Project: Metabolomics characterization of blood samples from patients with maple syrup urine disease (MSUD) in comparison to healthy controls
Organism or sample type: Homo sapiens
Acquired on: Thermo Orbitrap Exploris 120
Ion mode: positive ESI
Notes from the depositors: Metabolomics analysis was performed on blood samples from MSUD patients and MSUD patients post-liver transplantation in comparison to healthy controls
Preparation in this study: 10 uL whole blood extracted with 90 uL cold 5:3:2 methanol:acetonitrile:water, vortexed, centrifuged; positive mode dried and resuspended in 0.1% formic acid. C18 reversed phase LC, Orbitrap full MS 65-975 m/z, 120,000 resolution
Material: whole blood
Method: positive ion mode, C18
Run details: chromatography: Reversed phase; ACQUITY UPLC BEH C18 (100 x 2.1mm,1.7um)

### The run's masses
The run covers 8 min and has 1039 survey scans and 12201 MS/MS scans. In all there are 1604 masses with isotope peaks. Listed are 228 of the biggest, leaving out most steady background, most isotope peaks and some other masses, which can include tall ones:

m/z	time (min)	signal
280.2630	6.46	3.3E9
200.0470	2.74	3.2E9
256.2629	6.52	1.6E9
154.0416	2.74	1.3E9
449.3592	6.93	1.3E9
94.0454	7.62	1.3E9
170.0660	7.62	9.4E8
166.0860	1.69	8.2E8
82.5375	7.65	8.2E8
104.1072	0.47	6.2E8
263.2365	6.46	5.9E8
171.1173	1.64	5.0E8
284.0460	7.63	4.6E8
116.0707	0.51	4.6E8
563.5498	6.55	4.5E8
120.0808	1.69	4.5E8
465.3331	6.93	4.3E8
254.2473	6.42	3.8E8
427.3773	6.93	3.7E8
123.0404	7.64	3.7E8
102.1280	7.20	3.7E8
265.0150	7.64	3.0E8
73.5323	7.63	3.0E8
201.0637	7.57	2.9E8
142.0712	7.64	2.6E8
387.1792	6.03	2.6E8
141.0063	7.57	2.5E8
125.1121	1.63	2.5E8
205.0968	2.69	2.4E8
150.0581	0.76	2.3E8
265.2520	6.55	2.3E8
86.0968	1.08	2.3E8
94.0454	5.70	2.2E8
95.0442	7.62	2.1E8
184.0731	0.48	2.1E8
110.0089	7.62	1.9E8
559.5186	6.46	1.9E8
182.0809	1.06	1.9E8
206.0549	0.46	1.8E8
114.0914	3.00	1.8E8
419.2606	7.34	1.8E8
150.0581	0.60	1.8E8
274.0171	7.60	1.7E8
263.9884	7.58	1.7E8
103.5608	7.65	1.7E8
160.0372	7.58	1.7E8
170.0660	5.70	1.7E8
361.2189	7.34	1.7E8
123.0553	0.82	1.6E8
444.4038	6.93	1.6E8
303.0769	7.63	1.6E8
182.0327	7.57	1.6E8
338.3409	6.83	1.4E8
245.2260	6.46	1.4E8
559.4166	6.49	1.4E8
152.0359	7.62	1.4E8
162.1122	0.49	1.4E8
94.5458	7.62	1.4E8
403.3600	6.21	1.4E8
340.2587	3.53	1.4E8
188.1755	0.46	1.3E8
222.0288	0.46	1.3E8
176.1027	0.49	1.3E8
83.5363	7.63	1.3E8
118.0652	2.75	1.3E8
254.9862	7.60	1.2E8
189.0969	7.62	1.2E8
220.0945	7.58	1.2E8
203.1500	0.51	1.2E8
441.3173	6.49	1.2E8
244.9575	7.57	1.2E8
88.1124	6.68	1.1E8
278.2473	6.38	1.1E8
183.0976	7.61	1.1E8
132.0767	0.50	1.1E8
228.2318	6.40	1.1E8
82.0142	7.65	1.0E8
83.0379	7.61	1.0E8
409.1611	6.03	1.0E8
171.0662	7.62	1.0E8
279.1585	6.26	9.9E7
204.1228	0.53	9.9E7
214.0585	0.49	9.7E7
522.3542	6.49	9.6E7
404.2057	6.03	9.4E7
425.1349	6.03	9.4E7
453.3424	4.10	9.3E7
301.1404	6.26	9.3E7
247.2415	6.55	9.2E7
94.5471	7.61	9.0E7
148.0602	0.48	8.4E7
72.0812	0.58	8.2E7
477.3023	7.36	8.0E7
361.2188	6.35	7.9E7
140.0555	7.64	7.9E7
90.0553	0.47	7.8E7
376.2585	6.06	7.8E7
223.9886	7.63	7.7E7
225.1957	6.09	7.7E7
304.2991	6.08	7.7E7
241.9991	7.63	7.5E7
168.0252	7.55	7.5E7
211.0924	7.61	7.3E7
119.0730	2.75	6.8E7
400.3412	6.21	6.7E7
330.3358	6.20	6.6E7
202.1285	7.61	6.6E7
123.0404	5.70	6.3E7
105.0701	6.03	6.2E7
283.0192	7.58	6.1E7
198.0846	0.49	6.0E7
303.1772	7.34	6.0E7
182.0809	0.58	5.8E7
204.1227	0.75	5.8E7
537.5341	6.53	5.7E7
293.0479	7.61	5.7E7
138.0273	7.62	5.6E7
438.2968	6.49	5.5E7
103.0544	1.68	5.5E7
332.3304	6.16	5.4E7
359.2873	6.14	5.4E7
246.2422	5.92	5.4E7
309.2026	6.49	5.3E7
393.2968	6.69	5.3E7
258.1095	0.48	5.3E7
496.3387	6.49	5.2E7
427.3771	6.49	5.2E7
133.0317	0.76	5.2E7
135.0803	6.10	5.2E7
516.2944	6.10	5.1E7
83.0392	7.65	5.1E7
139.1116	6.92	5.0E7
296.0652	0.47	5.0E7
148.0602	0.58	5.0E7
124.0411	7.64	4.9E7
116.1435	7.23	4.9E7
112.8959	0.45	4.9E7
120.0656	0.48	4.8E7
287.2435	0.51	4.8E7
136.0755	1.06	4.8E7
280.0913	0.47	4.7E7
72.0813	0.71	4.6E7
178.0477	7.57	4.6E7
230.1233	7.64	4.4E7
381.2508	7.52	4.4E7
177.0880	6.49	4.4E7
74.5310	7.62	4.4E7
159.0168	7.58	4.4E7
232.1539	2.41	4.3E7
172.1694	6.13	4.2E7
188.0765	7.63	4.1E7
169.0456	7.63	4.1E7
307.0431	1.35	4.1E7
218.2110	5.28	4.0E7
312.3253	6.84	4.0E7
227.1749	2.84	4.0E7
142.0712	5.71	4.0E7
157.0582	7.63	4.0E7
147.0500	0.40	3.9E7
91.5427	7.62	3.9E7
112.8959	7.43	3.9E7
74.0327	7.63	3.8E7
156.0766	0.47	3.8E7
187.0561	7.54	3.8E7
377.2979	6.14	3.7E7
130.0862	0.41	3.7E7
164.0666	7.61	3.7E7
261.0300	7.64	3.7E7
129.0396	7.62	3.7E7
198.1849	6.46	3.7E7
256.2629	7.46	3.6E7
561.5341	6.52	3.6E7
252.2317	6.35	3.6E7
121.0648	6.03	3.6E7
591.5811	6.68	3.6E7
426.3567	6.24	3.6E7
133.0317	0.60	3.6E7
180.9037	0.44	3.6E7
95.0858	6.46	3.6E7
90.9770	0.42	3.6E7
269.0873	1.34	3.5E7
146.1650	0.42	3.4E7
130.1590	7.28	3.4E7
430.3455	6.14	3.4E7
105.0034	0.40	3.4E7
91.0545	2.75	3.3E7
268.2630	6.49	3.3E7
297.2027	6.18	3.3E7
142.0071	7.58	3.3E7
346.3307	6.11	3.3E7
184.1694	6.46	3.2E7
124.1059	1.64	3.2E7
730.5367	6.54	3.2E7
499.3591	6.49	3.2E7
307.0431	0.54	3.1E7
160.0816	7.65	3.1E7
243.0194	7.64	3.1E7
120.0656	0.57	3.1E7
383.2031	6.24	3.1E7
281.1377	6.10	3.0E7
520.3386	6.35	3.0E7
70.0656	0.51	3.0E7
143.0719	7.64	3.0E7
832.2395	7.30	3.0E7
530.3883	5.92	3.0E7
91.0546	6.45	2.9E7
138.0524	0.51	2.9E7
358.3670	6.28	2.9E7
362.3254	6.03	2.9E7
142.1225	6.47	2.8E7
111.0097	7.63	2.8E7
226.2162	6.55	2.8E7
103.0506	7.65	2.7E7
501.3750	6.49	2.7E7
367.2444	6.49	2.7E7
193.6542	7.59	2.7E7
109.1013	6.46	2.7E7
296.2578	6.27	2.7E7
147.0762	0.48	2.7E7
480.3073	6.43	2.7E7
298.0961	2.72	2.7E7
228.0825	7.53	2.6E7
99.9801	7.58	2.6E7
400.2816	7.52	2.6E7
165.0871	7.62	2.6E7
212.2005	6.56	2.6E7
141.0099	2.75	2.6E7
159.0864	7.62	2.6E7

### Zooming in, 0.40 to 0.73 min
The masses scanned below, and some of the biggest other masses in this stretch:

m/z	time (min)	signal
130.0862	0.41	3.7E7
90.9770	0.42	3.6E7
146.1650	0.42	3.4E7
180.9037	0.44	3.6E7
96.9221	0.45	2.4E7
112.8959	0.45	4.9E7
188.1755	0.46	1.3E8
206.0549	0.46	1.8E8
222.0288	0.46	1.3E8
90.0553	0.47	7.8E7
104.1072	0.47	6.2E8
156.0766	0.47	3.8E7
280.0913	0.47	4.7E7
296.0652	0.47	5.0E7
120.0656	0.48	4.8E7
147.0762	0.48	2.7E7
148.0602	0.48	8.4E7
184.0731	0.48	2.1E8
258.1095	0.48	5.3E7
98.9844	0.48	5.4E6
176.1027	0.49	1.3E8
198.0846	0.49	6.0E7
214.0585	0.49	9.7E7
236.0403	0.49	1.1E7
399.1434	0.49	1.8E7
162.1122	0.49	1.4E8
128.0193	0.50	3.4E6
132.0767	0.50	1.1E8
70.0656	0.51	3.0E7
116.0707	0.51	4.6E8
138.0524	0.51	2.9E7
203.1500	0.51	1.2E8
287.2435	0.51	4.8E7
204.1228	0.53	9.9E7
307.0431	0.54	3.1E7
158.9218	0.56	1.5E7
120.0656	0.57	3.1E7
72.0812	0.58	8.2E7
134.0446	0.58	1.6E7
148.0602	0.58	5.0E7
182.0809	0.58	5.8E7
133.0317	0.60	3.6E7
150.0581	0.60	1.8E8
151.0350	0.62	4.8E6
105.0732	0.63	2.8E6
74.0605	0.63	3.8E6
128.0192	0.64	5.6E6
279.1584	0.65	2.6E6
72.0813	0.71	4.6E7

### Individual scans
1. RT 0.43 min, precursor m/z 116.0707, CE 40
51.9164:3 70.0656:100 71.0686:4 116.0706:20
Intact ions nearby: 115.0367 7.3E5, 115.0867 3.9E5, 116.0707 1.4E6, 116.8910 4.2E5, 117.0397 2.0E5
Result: The ion is C5H10NO2+.
Chance of each structure for C5H9NO2 [M+H]+:
Proline, O=C(O)C1CCCN1 (0.17)
2-amino-3-methylbut-3-enoic acid, C=C(C)C(N)C(=O)O (0.04)
other (0.79)

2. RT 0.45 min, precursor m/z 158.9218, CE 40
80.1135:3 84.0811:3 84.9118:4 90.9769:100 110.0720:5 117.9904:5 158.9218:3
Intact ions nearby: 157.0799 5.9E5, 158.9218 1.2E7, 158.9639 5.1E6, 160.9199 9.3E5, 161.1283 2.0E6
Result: Likely inorganic or metal-containing ion.

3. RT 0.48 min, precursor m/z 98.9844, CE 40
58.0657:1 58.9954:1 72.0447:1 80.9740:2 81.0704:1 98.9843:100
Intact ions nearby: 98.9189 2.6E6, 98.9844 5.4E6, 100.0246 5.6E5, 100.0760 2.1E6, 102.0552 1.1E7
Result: Mass differences fit H2O to 80.9740. The ion is H4O4P+. May be an in-source fragment.

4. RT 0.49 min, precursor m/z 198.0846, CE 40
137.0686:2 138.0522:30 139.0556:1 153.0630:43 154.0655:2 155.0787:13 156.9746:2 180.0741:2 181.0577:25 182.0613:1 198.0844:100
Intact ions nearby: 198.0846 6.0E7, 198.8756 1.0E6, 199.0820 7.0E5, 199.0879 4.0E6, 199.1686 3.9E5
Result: C6H13N3O3, seen as [M+Na]+. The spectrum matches Citrulline, O=C(N)NCCCC(N)C(=O)O (MSI level 2). No standard was run, so an isomer is possible.

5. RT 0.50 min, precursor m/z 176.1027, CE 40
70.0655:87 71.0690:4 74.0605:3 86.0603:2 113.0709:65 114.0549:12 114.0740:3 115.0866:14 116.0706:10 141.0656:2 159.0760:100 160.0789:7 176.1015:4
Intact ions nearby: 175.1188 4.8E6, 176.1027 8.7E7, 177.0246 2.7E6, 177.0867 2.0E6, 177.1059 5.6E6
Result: Elutes with scan 4, and the two masses fit one molecule, C6H13N3O3, as [M+Na]+ there and [M+H]+ here. Level 2: Citrulline | C6H13N3O3 | [M+H]+ | NC(=O)NCCCC(N)C(=O)O

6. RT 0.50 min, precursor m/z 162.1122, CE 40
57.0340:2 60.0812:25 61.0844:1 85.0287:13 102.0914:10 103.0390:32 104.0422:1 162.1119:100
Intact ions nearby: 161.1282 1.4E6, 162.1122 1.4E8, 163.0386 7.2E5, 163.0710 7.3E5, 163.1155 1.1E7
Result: The ion is C7H16NO3+.

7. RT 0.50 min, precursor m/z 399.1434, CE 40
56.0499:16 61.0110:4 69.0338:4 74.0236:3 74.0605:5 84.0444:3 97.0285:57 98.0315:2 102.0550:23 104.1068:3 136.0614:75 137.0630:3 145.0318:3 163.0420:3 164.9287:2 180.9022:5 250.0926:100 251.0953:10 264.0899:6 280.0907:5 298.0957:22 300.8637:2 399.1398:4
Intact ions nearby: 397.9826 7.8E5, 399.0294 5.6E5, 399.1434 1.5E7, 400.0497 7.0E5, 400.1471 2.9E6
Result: Assigned product ions: 102.0550 C4H8NO2+, 97.0285 C5H5O2+, 56.0499 C3H6N+. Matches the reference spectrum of S-adenosyl-L-methionine. Formula C15H23N6O5S, ion [M]+, structure C[S+](CCC(N)C(=O)O)CC1OC(n2cnc3c(N)ncnc32)C(O)C1O. Stereochemistry is not determined.

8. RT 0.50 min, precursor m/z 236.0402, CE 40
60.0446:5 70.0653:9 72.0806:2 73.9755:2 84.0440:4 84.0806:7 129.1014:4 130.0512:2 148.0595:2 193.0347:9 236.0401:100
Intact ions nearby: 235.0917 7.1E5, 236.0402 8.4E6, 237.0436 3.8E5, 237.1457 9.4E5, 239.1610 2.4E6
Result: The ion is C6H12KN3NaO3+. Another ion of the same compound would help confirm this.

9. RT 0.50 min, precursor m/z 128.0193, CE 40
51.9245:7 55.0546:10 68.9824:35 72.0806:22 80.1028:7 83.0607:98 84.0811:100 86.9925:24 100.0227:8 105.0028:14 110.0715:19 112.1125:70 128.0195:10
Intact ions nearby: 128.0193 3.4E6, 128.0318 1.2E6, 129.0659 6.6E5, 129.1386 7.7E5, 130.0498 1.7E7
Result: No formula scored well. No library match.

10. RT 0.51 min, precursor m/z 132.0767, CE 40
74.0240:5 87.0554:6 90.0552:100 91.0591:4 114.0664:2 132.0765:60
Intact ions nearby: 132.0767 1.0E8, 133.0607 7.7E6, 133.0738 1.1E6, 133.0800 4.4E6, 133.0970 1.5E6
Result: [M+H]+ of C4H9N3O2, probably Creatine, CN(CC(=O)O)C(=N)N.
Chance of each structure for C4H9N3O2 [M+H]+:
Creatine, CN(CC(=O)O)C(=N)N (0.88)
other (0.12)

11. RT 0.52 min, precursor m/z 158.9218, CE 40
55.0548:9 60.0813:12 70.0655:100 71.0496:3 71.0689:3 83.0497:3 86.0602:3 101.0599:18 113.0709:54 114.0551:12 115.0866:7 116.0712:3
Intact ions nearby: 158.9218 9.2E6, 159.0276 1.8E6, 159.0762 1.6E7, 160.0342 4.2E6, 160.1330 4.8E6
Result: Likely inorganic or metal-containing ion. A better scan would help confirm this. The spectrum may be mixed.

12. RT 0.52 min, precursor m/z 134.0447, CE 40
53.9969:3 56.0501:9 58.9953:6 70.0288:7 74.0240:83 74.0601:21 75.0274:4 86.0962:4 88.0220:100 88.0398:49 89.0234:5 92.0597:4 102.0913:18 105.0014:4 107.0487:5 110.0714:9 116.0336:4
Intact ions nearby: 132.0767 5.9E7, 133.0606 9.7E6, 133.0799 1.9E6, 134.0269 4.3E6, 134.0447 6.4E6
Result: Mass differences fit CH2O2 to 88.0398, C2H4O2 to 74.0240. [M+H]+ of C4H7NO4, probably Aspartic acid, NC(CC(=O)O)C(=O)O. The spectrum may be mixed.
Chance of each structure for C4H7NO4 [M+H]+:
Aspartic acid, NC(CC(=O)O)C(=O)O (0.83)
4,4-dihydroxyazetidine-2-carboxylic acid, O=C(O)C1CC(O)(O)N1 (0.05)
other (0.12)

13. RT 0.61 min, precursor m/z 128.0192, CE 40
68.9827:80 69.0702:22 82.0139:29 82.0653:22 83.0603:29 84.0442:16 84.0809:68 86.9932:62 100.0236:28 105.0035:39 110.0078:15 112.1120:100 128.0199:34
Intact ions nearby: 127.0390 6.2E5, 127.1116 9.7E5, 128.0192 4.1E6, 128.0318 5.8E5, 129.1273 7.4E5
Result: Probably not a sample metabolite as such: magnesium adduct ion, MgC3H6NO3+.

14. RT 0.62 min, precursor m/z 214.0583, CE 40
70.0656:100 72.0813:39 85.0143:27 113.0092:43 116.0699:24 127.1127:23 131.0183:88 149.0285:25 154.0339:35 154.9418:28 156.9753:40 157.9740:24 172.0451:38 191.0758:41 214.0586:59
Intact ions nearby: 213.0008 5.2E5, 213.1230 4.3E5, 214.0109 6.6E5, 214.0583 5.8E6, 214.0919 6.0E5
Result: Elutes with scan 4, and the two masses fit one molecule, C6H13N3O3, as [M+Na]+ there and [M+K]+ here. So this ion is probably C6H13KN3O3+.

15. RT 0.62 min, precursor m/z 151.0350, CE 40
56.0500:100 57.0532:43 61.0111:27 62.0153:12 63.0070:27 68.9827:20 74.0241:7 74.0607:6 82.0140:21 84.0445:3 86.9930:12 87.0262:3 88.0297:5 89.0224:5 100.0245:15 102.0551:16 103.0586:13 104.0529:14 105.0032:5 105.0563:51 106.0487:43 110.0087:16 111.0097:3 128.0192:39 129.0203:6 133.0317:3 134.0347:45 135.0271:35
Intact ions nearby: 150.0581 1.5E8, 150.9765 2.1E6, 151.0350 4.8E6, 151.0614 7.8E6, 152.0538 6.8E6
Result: Probably not a sample metabolite as such: magnesium adduct ion, MgC5H7N2O2+. A better scan would help confirm this. The spectrum may be mixed.

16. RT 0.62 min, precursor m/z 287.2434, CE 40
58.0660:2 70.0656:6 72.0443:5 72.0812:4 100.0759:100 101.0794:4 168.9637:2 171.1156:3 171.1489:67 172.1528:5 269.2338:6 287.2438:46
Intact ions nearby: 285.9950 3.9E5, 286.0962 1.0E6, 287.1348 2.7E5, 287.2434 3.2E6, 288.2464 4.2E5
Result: Fragment formulas: 171.1489 C9H19N2O+, 100.0759 C5H10NO+. [M+H]+ of C14H30N4O2, probably N1,N12-Diacetylspermine, CC(=O)NCCCNCCCCNCCCNC(C)=O.
Chance of each structure for C14H30N4O2 [M+H]+:
N1,N12-Diacetylspermine, CC(=O)NCCCNCCCCNCCCNC(C)=O (0.73)
other (0.27)

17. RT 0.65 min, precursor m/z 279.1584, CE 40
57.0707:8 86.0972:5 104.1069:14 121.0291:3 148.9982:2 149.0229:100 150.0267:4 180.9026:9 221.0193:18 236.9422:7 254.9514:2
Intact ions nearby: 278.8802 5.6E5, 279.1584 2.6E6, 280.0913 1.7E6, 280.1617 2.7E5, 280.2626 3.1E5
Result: [M+H]+ of C16H22O4; a weak lead is Dibutyl phthalate, CCCCOC(=O)c1ccccc1C(=O)OCCCC or something close to it. This spectrum alone may not be enough to confirm it.

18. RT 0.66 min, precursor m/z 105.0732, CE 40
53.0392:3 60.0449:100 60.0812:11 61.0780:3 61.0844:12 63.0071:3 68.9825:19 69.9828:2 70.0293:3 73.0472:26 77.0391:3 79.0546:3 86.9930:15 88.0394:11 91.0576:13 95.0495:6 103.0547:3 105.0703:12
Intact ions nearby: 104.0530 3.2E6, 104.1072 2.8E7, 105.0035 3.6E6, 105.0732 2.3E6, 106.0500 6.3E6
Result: No formula scored well. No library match. The spectrum may be mixed.

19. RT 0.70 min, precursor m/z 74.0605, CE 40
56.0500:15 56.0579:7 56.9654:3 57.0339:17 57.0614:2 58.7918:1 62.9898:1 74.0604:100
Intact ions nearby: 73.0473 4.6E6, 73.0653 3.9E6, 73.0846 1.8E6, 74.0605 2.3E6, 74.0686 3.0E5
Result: Mass differences fit NH3 to 57.0339, H2O to 56.0500. C3H8NO+; most likely C3H7NO as [M+H]+. No structure assigned.
Chance of each structure for C3H7NO [M+H]+:
Propanamide, CCC(N)=O (0.32)
Aminoacetone, CC(=O)CN (0.12)
N-Methylacetamide, CNC(C)=O (0.09)
Acetone oxime, CC(C)=NO (0.06)
3-Aminopropanal, NCCC=O (0.04)
other (0.37)

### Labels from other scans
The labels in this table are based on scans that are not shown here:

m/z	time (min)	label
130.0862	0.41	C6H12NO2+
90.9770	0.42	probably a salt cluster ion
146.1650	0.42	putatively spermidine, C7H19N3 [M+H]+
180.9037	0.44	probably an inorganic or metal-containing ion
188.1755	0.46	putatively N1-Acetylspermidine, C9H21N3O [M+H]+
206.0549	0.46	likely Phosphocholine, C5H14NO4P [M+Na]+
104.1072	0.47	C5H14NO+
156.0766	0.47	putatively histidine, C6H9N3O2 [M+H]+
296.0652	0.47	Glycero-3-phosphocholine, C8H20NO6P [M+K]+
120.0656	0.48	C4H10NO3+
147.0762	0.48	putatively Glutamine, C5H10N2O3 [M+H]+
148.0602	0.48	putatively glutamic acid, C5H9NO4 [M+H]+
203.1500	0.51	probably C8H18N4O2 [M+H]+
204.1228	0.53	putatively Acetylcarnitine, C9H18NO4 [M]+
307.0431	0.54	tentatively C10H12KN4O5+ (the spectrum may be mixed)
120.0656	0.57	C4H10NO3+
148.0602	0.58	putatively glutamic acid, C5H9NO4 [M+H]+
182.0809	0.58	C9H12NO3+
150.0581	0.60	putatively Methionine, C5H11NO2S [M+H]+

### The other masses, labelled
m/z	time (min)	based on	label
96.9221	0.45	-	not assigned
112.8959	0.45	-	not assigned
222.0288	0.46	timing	probably [M+K]+ of the molecule that gives 206.0549 (likely Phosphocholine)
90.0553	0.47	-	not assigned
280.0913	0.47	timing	probably [M+Na]+ of the molecule that gives 296.0652 (Glycero-3-phosphocholine)
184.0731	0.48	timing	probably [M+H]+ of the molecule that gives 206.0549 (likely Phosphocholine)
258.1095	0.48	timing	probably [M+H]+ of the molecule that gives 296.0652 (Glycero-3-phosphocholine)
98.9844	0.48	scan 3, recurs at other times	probably H4O4P+ (perhaps background, or a peak's tail)
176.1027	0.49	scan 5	putatively Citrulline, C6H13N3O3 [M+H]+
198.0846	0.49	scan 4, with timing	probably [M+Na]+ of the molecule that gives 176.1027 (putatively Citrulline)
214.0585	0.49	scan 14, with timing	probably [M+K]+ of the molecule that gives 176.1027 (putatively Citrulline)
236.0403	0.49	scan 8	probably C6H12KN3NaO3+
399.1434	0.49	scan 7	putatively S-adenosyl-L-methionine, C15H23N6O5S [M]+
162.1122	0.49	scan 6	C7H16NO3+
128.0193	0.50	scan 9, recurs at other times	not assigned (perhaps background, or a peak's tail)
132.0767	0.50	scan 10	likely Creatine, C4H9N3O2 [M+H]+
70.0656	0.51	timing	probably an in-source fragment of the molecule that gives 176.1027 (putatively Citrulline)
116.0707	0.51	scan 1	C5H10NO2+
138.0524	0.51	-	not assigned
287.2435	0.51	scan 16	likely N1,N12-Diacetylspermine, C14H30N4O2 [M+H]+
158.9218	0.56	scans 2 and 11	probably an inorganic or metal-containing ion
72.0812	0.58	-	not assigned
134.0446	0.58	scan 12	likely Aspartic acid, C4H7NO4 [M+H]+ (the spectrum may be mixed)
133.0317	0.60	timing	probably [M+H-NH3]+ of the molecule that gives 150.0581 (putatively Methionine)
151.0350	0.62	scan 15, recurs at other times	probably a magnesium adduct ion (perhaps background, or a peak's tail)
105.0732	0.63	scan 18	not assigned
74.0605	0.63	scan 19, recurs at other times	probably C3H7NO [M+H]+ (perhaps background, or a peak's tail)
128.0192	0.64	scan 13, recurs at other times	probably a magnesium adduct ion (perhaps background, or a peak's tail)
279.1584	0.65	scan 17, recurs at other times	tentatively Dibutyl phthalate or an isomer, C16H22O4 [M+H]+, usually a lab contaminant (perhaps background, or a peak's tail)
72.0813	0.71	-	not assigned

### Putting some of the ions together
- At 0.46 min, 3 masses probably come from one molecule, likely Phosphocholine (C5H14NO4P): 206.0549 [M+Na]+, 184.0731 [M+H]+ and 222.0288 [M+K]+.
- At 0.47 min, 3 masses probably come from one molecule, Glycero-3-phosphocholine (C8H20NO6P): 296.0652 [M+K]+, 258.1095 [M+H]+ and 280.0913 [M+Na]+.
- At 0.49 min, 4 masses probably come from one molecule, putatively Citrulline (C6H13N3O3): 176.1027 [M+H]+, 198.0846 [M+Na]+, 214.0585 [M+K]+ and 70.0656 fragment.
- At 0.60 min, 2 masses probably come from one molecule, putatively Methionine (C5H11NO2S): 150.0581 [M+H]+ and 133.0317 [M+H-NH3]+.